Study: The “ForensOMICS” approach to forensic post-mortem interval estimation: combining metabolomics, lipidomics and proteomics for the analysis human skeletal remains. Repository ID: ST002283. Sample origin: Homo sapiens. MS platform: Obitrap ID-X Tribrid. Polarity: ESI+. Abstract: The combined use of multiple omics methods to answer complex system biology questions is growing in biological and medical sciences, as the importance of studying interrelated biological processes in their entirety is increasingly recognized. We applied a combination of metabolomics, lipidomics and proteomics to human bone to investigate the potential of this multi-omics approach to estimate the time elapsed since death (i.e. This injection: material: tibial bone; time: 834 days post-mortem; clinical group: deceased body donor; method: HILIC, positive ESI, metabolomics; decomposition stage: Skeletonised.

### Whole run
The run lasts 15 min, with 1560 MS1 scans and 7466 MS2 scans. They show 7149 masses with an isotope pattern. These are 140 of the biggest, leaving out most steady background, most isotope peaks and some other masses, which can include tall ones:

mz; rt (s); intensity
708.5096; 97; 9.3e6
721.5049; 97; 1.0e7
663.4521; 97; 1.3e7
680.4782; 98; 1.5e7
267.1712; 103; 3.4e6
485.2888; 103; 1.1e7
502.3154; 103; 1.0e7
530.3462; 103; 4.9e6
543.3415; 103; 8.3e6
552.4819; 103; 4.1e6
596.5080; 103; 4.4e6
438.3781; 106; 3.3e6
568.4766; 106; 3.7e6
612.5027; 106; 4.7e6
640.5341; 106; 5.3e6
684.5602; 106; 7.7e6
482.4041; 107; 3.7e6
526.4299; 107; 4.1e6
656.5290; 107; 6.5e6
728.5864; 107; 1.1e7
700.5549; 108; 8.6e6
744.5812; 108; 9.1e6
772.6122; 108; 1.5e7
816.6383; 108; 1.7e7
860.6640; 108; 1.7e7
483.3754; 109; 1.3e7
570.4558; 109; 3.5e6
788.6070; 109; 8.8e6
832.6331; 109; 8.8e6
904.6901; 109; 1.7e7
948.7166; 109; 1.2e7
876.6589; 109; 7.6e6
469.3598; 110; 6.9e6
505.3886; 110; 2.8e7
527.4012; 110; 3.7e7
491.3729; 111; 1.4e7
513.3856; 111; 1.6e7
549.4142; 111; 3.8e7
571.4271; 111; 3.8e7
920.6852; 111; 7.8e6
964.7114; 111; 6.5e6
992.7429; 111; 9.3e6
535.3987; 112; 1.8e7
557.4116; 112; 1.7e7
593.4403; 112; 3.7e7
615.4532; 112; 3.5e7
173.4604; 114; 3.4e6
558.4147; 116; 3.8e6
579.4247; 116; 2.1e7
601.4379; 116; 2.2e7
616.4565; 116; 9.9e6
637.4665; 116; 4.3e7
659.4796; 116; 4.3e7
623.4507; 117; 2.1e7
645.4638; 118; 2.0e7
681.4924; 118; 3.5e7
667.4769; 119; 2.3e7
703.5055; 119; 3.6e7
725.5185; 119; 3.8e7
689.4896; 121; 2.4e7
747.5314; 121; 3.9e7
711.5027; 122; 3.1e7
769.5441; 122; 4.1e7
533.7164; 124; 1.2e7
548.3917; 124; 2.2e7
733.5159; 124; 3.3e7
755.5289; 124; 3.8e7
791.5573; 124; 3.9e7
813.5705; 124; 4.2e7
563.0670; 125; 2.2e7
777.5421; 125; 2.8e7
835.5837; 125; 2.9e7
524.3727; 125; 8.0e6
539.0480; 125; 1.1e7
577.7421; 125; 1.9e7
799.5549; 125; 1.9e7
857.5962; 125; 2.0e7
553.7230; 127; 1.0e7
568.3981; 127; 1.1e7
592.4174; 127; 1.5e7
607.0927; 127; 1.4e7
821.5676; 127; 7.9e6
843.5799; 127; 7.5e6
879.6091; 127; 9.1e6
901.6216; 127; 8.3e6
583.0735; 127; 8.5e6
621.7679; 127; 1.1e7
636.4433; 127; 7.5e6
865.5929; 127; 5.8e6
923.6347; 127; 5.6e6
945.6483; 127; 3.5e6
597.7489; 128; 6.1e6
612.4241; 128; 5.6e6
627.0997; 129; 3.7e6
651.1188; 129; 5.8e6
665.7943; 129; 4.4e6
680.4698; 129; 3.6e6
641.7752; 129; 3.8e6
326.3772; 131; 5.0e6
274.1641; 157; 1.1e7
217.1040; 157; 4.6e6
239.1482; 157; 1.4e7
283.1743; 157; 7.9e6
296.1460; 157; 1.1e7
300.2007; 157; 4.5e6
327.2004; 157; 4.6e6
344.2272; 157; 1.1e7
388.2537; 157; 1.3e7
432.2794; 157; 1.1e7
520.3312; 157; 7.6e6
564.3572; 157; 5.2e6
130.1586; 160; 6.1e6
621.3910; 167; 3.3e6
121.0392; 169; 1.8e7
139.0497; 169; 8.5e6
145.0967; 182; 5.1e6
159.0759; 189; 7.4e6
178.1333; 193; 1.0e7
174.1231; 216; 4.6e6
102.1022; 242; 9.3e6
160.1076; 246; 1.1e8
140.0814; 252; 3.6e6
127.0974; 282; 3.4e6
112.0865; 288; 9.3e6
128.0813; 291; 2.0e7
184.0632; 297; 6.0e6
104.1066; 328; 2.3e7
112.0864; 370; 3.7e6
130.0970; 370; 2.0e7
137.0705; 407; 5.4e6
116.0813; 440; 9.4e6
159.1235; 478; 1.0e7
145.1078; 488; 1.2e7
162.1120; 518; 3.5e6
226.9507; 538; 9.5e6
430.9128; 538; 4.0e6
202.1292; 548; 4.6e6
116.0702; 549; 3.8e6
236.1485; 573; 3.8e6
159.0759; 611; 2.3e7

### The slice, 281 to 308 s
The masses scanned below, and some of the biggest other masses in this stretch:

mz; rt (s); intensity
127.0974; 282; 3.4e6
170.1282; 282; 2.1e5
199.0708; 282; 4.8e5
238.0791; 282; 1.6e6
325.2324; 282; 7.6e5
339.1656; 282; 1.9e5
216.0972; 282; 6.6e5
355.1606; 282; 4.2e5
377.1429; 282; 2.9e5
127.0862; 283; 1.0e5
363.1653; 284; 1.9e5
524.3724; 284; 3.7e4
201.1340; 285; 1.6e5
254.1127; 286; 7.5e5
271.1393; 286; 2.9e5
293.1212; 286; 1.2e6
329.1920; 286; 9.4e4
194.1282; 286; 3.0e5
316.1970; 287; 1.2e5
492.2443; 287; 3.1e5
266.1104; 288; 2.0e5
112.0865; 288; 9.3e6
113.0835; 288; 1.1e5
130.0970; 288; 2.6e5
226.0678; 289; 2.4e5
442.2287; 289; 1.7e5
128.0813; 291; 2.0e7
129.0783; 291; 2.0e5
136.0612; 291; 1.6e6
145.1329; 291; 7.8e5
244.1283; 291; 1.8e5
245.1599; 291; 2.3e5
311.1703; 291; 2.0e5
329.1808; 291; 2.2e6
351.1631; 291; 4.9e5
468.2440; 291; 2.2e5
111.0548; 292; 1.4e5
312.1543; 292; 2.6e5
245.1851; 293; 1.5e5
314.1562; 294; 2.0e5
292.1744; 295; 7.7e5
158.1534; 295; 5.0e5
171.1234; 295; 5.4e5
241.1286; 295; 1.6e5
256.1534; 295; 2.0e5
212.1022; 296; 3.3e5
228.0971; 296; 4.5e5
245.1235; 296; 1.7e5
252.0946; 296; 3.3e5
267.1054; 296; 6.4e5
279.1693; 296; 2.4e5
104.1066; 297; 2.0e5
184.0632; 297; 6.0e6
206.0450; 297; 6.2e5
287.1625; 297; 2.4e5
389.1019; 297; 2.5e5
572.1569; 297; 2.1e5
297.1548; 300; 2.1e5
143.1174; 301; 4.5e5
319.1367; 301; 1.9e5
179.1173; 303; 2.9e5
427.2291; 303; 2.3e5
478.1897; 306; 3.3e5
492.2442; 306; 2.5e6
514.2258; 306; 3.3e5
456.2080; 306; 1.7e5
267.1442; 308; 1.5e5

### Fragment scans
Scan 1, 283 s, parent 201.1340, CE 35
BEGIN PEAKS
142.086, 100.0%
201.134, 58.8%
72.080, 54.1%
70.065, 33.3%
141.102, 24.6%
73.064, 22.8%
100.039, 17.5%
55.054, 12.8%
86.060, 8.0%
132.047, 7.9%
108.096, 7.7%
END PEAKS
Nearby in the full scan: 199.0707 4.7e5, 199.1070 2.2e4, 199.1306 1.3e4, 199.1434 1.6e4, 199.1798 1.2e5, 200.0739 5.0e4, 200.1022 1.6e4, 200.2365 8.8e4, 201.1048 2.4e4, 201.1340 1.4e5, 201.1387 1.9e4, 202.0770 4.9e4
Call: Likely formula C8H16N4O2 ([M+H]+, ion C8H17N4O2+). Estimated probability 0.89.
Structure candidates for C8H16N4O2 [M+H]+, most likely first:
CC(=O)C(=O)NCCCCNC(=N)N (in silico) (0.19)
N=C(N)NCCCCNC(=O)C=CO (in silico) (0.03)
not listed (0.78)
Fragment ions:
55.054 = C4H7+ (loss of C4H10N4O2)
70.065 = C4H8N+ (loss of C4H9N3O2)
72.080 = C4H10N+ (loss of C4H7N3O2)
73.064 = C4H9O+ (loss of C4H8N4O)
86.060 = C4H8NO+ (loss of C4H9N3O)
100.039 = C4H6NO2+ (loss of C4H11N3)
141.102 = C7H13N2O+ (loss of CH4N2O)
142.086 = C7H12NO2+ (loss of CH5N3)
201.134 = C8H17N4O2+ (precursor)

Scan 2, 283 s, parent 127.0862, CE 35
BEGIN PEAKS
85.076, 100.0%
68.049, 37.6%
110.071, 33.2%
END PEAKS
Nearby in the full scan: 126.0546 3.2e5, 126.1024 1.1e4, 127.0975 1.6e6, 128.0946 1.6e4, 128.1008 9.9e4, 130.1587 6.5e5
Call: Likely formula C6H10N2O ([M+H]+, ion C6H11N2O+). Estimated probability 0.77. The spectrum may be mixed.
Fragment ions:
68.049 = C4H6N+ (loss of C2H5NO)
85.076 = C4H9N2+ (loss of C2H2O)

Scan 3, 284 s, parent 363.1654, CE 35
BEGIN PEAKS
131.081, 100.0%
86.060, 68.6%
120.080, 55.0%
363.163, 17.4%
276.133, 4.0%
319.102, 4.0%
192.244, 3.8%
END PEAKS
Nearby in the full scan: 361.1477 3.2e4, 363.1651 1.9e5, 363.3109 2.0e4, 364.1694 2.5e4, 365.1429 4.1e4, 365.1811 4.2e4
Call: Likely formula C17H22N4O5 ([M+H]+, ion C17H23N4O5+). Estimated probability 0.75.
Structure candidates for C17H22N4O5 [M+H]+, most likely first:
NC(=O)C1CC(O)CN1C(=O)C(Cc1ccccc1)NC(=O)CNC=O (in silico) (0.14)
not listed (0.86)
Fragment ions:
86.060 = C4H8NO+
120.080 = C8H10N+
131.081 = C5H11N2O2+
276.133 = C14H18N3O3+ (loss of C3H5NO2)
363.163 = C17H23N4O5+ (precursor)

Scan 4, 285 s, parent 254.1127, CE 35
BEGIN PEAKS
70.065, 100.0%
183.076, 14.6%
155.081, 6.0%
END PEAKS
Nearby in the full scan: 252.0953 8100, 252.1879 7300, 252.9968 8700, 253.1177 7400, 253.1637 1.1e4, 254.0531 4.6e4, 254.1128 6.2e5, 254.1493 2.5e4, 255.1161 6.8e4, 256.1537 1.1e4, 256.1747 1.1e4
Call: Ion formula C11H16N3O4+; adduct and structure open. Estimated probability 0.99.
Fragment ions:
70.065 = C4H8N+ (loss of C7H8N2O4)
155.081 = C7H11N2O2+ (loss of C4H5NO2)
183.076 = C8H11N2O3+ (loss of C3H5NO)

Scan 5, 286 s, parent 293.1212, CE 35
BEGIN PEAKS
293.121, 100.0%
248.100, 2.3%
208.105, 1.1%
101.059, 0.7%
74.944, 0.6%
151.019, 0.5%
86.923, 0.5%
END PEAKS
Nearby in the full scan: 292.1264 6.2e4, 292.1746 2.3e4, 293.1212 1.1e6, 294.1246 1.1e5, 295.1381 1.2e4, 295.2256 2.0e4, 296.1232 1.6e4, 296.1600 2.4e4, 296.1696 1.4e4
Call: Ion formula probably C11H18N4NaO4+. A better scan would help confirm this. Estimated probability 0.80.
Fragment ions:
101.059 = C5H9O2+ (loss of C6H9N4NaO2)
208.105 = C8H15N3NaO2+ (loss of C3H3NO2)
248.100 = C10H15N3NaO3+ (loss of CH3NO)
293.121 = C11H18N4NaO4+ (precursor)

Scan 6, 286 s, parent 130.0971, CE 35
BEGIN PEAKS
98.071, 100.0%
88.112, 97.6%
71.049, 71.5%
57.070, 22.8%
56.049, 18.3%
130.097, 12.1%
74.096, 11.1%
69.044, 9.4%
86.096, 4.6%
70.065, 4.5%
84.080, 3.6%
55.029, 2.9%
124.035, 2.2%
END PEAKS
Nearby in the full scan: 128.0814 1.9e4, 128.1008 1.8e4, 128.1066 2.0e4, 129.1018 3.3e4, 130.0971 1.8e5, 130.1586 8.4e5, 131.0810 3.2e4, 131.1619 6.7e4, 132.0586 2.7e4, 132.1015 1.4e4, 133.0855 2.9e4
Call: Likely formula C5H11N3O ([M+H]+, ion C5H12N3O+). Estimated probability 0.88. The spectrum may be mixed.
Structure candidates for C5H11N3O [M+H]+, most likely first:
5-(methoxymethyl)-4,5-dihydro-1H-imidazol-2-amine, COCC1CN=C(N)N1 (0.13)
1-azido-4-methoxybutane, COCCCCN=[N+]=[N-] (0.07)
not listed (0.80)
Fragment ions:
56.049 = C3H6N+ (loss of C2H6N2O)
57.070 = C4H9+ (loss of CH3N3O)
69.044 = C3H5N2+ (loss of C2H7NO)
70.065 = C4H8N+ (loss of CH4N2O)
71.049 = C4H7O+ (loss of CH5N3)
74.096 = C4H12N+ (loss of CN2O)
98.071 = C4H8N3+ (loss of CH4O)
130.097 = C5H12N3O+ (precursor)

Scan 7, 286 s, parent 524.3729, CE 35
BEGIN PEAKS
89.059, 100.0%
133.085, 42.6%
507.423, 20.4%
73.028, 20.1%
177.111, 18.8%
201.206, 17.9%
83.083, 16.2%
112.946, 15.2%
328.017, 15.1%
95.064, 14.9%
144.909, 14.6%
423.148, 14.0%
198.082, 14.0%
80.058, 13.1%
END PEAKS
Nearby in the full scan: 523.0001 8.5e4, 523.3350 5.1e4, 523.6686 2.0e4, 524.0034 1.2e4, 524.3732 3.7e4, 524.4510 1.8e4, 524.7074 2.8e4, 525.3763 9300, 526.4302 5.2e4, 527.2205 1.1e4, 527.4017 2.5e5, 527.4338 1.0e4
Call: No annotation. The spectrum may be mixed.

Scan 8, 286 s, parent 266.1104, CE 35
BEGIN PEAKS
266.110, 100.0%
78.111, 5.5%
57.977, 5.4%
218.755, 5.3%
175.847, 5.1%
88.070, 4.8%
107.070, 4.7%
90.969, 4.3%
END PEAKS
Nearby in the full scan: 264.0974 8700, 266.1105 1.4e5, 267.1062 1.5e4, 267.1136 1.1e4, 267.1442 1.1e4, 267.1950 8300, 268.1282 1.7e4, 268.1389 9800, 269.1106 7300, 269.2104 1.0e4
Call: Ion formula C10H17N3NaO4+; adduct and structure open. This ion alone may not settle the call.

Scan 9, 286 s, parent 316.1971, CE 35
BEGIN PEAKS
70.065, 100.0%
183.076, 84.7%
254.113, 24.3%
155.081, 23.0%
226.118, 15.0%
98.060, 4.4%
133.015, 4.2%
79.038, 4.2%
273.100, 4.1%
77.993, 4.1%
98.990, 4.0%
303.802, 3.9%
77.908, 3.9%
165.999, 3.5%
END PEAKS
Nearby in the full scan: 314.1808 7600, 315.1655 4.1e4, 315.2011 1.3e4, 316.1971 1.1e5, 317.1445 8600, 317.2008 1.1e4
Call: Not annotated.

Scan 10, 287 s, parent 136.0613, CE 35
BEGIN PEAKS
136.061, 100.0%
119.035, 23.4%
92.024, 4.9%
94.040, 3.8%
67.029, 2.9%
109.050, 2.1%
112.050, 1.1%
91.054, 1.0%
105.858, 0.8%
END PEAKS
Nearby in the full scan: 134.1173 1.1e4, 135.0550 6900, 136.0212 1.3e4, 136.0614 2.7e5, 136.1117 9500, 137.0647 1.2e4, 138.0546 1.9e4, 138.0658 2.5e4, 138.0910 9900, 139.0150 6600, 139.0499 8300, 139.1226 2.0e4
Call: [M+H]+ of Adenine (C5H5N5); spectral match. Nc1ncnc2[nH]cnc12.
Fragment ions:
67.029 = C3H3N2+ (loss of C2H3N3)
92.024 = C4H2N3+ (loss of CH4N2)
94.040 = C4H4N3+ (loss of CH2N2)
109.050 = C4H5N4+ (loss of HCN)
119.035 = C5H3N4+ (loss of NH3)
136.061 = C5H6N5+ (precursor)

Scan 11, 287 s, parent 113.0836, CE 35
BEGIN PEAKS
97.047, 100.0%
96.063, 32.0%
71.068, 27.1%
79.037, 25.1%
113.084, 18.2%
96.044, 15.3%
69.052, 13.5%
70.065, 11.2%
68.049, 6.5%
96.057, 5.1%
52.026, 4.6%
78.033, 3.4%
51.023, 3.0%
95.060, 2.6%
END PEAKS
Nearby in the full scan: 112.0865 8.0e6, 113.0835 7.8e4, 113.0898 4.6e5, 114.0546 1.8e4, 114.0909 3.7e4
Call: No confident match or formula. The spectrum may be mixed.

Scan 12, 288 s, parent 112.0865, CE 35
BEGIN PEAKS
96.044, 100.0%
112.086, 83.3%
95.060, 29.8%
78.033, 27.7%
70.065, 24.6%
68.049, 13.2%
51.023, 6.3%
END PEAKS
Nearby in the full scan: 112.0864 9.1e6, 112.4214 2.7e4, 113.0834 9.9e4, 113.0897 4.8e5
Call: Likely formula C5H9N3 ([M+H]+, ion C5H10N3+).

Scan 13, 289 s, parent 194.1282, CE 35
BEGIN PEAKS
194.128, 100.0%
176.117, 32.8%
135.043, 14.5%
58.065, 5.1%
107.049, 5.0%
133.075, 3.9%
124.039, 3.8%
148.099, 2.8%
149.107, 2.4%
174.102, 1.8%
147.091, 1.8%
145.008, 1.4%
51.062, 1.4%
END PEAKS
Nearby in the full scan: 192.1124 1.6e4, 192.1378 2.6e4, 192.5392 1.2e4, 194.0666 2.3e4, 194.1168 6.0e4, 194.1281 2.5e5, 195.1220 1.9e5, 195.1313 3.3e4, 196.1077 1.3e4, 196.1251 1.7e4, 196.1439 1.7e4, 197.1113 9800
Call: Ion formula C10H16N3O+; adduct and structure open. Estimated probability 0.98.
Fragment ions:
58.065 = C3H8N+ (loss of C7H8N2O)
107.049 = C7H7O+ (loss of C3H9N3)
133.075 = C8H9N2+ (loss of C2H7NO)
147.091 = C9H11N2+ (loss of CH5NO)
149.107 = C9H13N2+ (loss of CH3NO)
176.117 = C10H14N3+ (loss of H2O)
194.128 = C10H16N3O+ (precursor)

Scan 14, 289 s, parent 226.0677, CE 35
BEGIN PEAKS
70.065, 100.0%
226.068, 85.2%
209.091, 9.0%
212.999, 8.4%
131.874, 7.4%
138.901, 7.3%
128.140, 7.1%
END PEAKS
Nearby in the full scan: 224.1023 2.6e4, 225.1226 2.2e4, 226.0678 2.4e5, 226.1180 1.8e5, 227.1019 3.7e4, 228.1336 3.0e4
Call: Formula candidates: C14H12NS+ 0.60. Top candidate: [M+H]+ of C14H11NS.

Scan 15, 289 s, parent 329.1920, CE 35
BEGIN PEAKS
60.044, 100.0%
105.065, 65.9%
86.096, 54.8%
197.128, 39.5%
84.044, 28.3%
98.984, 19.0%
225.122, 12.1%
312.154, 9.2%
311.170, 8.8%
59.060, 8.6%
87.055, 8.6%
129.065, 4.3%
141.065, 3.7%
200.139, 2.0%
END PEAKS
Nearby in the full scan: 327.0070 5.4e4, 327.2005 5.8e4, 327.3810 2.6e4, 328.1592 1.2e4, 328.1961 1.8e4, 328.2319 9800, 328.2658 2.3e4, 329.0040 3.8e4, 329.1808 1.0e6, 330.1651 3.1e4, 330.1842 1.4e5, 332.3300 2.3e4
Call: Unassigned. The spectrum may be mixed.

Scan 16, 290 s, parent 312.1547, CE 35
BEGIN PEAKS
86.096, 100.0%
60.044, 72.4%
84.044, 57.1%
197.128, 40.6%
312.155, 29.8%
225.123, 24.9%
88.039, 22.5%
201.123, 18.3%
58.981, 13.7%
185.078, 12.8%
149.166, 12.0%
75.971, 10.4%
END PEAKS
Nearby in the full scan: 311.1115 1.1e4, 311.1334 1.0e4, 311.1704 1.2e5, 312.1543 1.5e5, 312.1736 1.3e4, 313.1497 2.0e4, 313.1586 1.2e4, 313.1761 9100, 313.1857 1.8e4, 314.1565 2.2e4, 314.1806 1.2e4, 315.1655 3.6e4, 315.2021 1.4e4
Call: Ion formula C14H22N3O5+; adduct and structure open. Estimated probability 1.00.
Fragment ions:
60.044 = C2H6NO+
84.044 = C4H6NO+
86.096 = C5H12N+
88.039 = C3H6NO2+
185.078 = C7H11N3O3+•
197.128 = C10H17N2O2+ (loss of C4H5NO3)
201.123 = C9H17N2O3+ (loss of C5H5NO2)
225.123 = C11H17N2O3+ (loss of C3H5NO2)
312.155 = C14H22N3O5+ (precursor)

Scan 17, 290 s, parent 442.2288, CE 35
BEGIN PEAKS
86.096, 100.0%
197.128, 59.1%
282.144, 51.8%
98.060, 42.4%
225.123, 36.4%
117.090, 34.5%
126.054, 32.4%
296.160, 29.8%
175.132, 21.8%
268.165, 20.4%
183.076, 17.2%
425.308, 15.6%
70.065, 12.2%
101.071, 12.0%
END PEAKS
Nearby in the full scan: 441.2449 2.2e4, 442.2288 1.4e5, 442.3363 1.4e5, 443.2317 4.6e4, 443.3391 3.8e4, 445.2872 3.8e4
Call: No confident match or formula. The spectrum may be mixed.

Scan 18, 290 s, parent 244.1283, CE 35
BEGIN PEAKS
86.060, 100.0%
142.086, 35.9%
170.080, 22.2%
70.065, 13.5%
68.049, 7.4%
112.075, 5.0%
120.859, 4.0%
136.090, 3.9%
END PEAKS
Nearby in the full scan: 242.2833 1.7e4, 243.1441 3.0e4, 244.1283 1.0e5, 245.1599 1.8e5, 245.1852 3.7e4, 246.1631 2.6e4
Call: Ion formula C10H18N3O4+; adduct and structure open. Estimated probability 0.99.
Fragment ions:
68.049 = C4H6N+ (loss of C6H12N2O4)
70.065 = C4H8N+ (loss of C6H10N2O4)
86.060 = C4H8NO+ (loss of C6H10N2O3)
112.075 = C6H10NO+ (loss of C4H8N2O3)
142.086 = C7H12NO2+ (loss of C3H6N2O2)
170.080 = C8H12NO3+ (loss of C2H6N2O)

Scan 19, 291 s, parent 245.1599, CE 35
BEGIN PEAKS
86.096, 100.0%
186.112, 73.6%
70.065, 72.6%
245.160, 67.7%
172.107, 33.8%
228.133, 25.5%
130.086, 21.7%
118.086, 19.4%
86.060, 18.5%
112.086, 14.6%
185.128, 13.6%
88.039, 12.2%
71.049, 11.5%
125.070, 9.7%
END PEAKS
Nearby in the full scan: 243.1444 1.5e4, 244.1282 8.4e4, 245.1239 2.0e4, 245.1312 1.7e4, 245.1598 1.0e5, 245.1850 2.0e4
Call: Likely formula C10H20N4O3 ([M+H]+, ion C10H21N4O3+). Estimated probability 0.86.
Structure candidates for C10H20N4O3 [M+H]+, most likely first:
CCC(=O)NC(CCCN=C(N)N)C(=O)OC (0.05)
C4:0 N-Acyl Arginine, CCCC(=O)NC(CCCNC(=N)N)C(=O)O (in silico) (0.05)
not listed (0.90)
Fragment ions:
70.065 = C4H8N+ (loss of C6H13N3O3)
71.049 = C4H7O+ (loss of C6H14N4O2)
86.060 = C4H8NO+ (loss of C6H13N3O2)
86.096 = C5H12N+ (loss of C5H9N3O3)
88.039 = C3H6NO2+ (loss of C7H15N3O)
112.086 = C5H10N3+ (loss of C5H11NO3)
118.086 = C5H12NO2+ (loss of C5H9N3O)
125.070 = C6H9N2O+ (loss of C4H12N2O2)
130.086 = C6H12NO2+ (loss of C4H9N3O)
172.107 = C7H14N3O2+ (loss of C3H7NO)
185.128 = C9H17N2O2+ (loss of CH4N2O)
186.112 = C9H16NO3+ (loss of CH5N3)
228.133 = C10H18N3O3+ (loss of NH3)
245.160 = C10H21N4O3+ (precursor)

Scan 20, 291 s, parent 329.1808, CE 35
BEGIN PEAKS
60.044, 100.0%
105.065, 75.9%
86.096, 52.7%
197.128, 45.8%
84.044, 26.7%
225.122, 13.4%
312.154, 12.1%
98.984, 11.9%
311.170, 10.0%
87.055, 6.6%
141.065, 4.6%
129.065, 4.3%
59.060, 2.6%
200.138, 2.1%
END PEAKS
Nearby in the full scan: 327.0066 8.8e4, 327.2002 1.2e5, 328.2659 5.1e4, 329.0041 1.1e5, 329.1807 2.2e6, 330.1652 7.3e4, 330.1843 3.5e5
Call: Likely formula C14H24N4O5 ([M+H]+, ion C14H25N4O5+). Estimated probability 0.96.
Structure candidates for C14H24N4O5 [M+H]+, most likely first:
CC(C)CC(NC(=O)C1CCC(=O)N1)C(=O)NC(CO)C(N)=O (in silico) (0.15)
not listed (0.85)
Fragment ions:
60.044 = C2H6NO+
84.044 = C4H6NO+
86.096 = C5H12N+
87.055 = C3H7N2O+
105.065 = C3H9N2O2+
129.065 = C5H9N2O2+
141.065 = C6H9N2O2+ (loss of C8H16N2O3)
197.128 = C10H17N2O2+ (loss of C4H8N2O3)
225.122 = C11H17N2O3+ (loss of C3H8N2O2)
311.170 = C14H23N4O4+ (loss of H2O)
312.154 = C14H22N3O5+ (loss of NH3)

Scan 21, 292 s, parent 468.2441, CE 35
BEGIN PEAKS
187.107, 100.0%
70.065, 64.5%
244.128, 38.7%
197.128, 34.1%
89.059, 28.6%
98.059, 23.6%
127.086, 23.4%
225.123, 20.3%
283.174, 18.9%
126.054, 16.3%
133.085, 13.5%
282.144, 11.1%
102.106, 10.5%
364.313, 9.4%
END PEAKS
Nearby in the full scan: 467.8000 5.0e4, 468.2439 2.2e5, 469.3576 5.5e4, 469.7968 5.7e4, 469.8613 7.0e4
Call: Ion formula probably C21H34N5O7+. Estimated probability 0.51.
Fragment ions:
70.065 = C4H8N+
89.059 = C4H9O2+
98.059 = C5H8NO+
126.054 = C6H8NO2+
127.086 = C6H11N2O+
133.085 = C6H13O3+
187.107 = C8H15N2O3+
197.128 = C10H17N2O2+
225.123 = C11H17N2O3+
244.128 = C10H18N3O4+
282.144 = C13H20N3O4+ (loss of C8H14N2O3)

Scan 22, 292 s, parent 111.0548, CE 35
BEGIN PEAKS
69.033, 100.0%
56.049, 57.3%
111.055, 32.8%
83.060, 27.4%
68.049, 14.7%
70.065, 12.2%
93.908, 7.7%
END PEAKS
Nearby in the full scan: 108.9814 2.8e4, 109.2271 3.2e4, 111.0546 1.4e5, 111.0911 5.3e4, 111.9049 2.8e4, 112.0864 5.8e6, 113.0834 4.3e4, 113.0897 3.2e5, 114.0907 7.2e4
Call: Likely formula C5H6N2O ([M+H]+, ion C5H7N2O+). Estimated probability 0.87.
Fragment ions:
56.049 = C3H6N+ (loss of C2HNO)
68.049 = C4H6N+ (loss of HNCO)
69.033 = C4H5O+ (loss of CH2N2)
83.060 = C4H7N2+ (loss of CO)
111.055 = C5H7N2O+ (precursor)

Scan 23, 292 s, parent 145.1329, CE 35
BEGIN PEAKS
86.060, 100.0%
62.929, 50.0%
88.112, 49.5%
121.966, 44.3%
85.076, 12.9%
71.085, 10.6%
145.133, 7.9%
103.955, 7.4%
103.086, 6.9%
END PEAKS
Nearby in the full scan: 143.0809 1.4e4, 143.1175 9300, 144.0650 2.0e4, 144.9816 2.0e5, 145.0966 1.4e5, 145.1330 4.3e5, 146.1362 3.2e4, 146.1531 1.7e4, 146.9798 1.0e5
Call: Likely formula C7H16N2O ([M+H]+, ion C7H17N2O+). Estimated probability 0.93.
Fragment ions:
71.085 = C5H11+ (loss of C2H6N2O)
85.076 = C4H9N2+ (loss of C3H8O)
86.060 = C4H8NO+ (loss of C3H9N)
88.112 = C5H14N+ (loss of C2H3NO)
103.086 = C4H11N2O+ (loss of C3H6)
145.133 = C7H17N2O+ (precursor)

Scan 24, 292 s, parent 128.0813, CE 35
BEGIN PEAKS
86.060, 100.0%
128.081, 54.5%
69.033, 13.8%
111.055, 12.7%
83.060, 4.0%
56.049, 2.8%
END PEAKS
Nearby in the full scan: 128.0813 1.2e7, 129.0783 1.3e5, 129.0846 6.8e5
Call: Elutes with scan 22, and together they fit one molecule, C5H6N2O, as [M+H]+ there and [M+NH4]+ here. That would make the ion C5H10N3O+.
Fragment ions:
69.033 = C4H5O+ (loss of CH5N3)
83.060 = C4H7N2+ (loss of CH3NO)
86.060 = C4H8NO+ (loss of CH2N2)
111.055 = C5H7N2O+ (loss of NH3)
128.081 = C5H10N3O+ (precursor)

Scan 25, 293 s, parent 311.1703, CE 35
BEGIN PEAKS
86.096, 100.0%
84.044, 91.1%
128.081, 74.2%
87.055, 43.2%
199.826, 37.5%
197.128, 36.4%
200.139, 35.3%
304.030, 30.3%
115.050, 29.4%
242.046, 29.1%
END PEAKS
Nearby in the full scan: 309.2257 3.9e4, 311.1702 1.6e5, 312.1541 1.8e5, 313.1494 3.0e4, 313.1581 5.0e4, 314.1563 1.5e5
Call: Comes out with scan 20, whose fragments include this mass, so it may be a piece formed before the scan. From this scan alone: Ion formula probably C14H23N4O4+. Estimated probability 0.75.
Structure candidates for C14H22N4O4 [M+H]+, most likely first:
CC=C1NC(=O)C(C(C)CC)NC(=O)CNC(=O)CNC1=O (in silico) (0.12)
C=C(NC(=O)C(CC(C)C)NC(=O)C1CCC(=O)N1)C(N)=O (in silico) (0.04)
not listed (0.84)
Fragment ions:
84.044 = C4H6NO+
86.096 = C5H12N+
87.055 = C3H7N2O+
115.050 = C4H7N2O2+ (loss of C10H16N2O2)
128.081 = C5H10N3O+ (loss of C9H13NO3)
197.128 = C10H17N2O2+ (loss of C4H6N2O2)
200.139 = C9H18N3O2+ (loss of C5H5NO2)

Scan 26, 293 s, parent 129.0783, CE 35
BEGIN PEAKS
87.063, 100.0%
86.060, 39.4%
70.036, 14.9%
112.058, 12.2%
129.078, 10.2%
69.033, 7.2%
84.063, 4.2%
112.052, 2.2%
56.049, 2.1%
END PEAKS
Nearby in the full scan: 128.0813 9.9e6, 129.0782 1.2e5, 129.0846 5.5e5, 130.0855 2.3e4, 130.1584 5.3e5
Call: No confident match or formula. The spectrum may be mixed.

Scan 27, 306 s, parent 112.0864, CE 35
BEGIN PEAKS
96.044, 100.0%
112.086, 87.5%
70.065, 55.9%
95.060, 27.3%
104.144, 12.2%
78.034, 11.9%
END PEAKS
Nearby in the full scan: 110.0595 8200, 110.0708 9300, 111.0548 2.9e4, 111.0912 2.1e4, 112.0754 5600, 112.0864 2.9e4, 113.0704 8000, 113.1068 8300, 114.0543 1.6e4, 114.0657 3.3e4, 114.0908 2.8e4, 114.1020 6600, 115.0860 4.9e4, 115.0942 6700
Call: Likely formula C5H9N3 ([M+H]+, ion C5H10N3+).

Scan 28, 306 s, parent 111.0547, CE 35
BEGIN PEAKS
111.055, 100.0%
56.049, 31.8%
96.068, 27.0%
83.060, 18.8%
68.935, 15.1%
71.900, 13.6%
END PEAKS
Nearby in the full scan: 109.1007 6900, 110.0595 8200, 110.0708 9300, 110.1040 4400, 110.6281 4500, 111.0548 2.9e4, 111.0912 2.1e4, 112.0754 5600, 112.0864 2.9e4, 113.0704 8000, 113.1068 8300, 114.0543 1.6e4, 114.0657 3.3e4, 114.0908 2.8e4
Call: Ion formula probably C5H7N2O+.

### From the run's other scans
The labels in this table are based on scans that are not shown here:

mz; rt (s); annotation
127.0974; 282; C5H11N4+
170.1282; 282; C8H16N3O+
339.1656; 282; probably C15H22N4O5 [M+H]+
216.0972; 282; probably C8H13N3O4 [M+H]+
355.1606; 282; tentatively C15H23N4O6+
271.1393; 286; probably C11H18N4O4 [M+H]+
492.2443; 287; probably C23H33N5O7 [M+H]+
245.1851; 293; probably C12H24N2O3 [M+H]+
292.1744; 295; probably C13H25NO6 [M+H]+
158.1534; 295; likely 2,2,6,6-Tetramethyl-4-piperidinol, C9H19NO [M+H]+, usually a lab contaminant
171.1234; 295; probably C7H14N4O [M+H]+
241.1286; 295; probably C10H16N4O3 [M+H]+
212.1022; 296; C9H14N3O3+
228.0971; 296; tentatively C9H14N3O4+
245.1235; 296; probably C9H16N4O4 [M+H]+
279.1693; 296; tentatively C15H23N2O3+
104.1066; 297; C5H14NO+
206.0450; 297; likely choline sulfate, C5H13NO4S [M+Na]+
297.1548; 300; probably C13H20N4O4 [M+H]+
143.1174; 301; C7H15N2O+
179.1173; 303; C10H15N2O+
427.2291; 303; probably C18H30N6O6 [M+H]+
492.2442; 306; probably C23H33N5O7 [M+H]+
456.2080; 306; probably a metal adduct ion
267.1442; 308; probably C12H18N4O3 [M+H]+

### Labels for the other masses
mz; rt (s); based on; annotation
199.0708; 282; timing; probably [M+H-NH3]+ of the molecule that gives 216.0972 (C8H13N3O4)
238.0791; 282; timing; probably [M+Na]+ of the molecule that gives 216.0972 (C8H13N3O4)
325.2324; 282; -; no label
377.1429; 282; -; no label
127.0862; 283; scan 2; probably C6H10N2O [M+H]+ (the spectrum may be mixed)
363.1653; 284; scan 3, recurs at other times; probably C17H22N4O5 [M+H]+ (perhaps background, or a peak's tail)
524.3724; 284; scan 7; no label
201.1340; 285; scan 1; probably C8H16N4O2 [M+H]+
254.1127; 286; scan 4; C11H16N3O4+
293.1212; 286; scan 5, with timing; probably [M+Na]+ of the molecule that gives 271.1393 (C11H18N4O4)
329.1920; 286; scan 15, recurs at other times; no label (perhaps background, or a peak's tail)
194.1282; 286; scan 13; C10H16N3O+
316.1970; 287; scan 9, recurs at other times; no label (perhaps background, or a peak's tail)
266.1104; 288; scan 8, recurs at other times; probably C10H17N3NaO4+ (perhaps background, or a peak's tail)
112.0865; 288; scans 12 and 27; probably C5H9N3 [M+H]+
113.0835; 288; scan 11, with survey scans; probably an isotope peak of 112.0865
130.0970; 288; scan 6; probably C5H11N3O [M+H]+ (the spectrum may be mixed)
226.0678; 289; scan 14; no label
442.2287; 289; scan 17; no label
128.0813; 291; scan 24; C5H10N3O+
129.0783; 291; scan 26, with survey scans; probably an isotope peak of 128.0813
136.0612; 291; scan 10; putatively Adenine, C5H5N5 [M+H]+
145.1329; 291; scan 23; probably C7H16N2O [M+H]+
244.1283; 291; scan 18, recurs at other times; C10H18N3O4+ (perhaps background, or a peak's tail)
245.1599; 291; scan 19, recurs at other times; probably C10H20N4O3 [M+H]+ (perhaps background, or a peak's tail)
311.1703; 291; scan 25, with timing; C14H23N4O4+, probably an in-source fragment of the molecule that gives 329.1808 (C14H24N4O5)
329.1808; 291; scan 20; probably C14H24N4O5 [M+H]+
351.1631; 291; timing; probably [M+Na]+ of the molecule that gives 329.1808 (C14H24N4O5)
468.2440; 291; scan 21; tentatively C21H34N5O7+
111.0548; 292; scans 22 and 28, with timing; C5H7N2O+, probably an in-source fragment of the molecule that gives 128.0813 (C5H10N3O+)
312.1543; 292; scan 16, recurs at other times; C14H22N3O5+ (perhaps background, or a peak's tail)
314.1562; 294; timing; probably [M+Na]+ of the molecule that gives 292.1744 (C13H25NO6)
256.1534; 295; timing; probably [M+H-2H2O]+ of the molecule that gives 292.1744 (C13H25NO6)
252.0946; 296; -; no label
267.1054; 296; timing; probably [M+Na]+ of the molecule that gives 245.1235 (C9H16N4O4)
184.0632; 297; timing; probably [M+H]+ of the molecule that gives 206.0450 (likely choline sulfate)
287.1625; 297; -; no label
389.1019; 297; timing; probably [2M+Na]+ of the molecule that gives 206.0450 (likely choline sulfate)
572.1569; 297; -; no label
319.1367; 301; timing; probably [M+Na]+ of the molecule that gives 297.1548 (C13H20N4O4)
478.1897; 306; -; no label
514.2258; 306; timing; probably [M+Na]+ of the molecule that gives 492.2442 (C23H33N5O7)

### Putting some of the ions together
- At 282 s, 3 masses probably come from one molecule, C8H13N3O4: 216.0972 [M+H]+, 238.0791 [M+Na]+ and 199.0708 [M+H-NH3]+.
- At 286 s, 2 masses probably come from one molecule, C11H18N4O4: 271.1393 [M+H]+ and 293.1212 [M+Na]+.
- At 291 s, 3 masses probably come from one molecule, C14H24N4O5: 329.1808 [M+H]+, 351.1631 [M+Na]+ and 311.1703 fragment.
- At 295 s, 3 masses probably come from one molecule, C13H25NO6: 292.1744 [M+H]+, 314.1562 [M+Na]+ and 256.1534 [M+H-2H2O]+.
- At 296 s, 2 masses probably come from one molecule, C9H16N4O4: 245.1235 [M+H]+ and 267.1054 [M+Na]+.
- At 297 s, 3 masses probably come from one molecule, likely choline sulfate (C5H13NO4S): 206.0450 [M+Na]+, 184.0632 [M+H]+ and 389.1019 [2M+Na]+.
- At 300 s, 2 masses probably come from one molecule, C13H20N4O4: 297.1548 [M+H]+ and 319.1367 [M+Na]+.
- At 306 s, 2 masses probably come from one molecule, C23H33N5O7: 492.2442 [M+H]+ and 514.2258 [M+Na]+.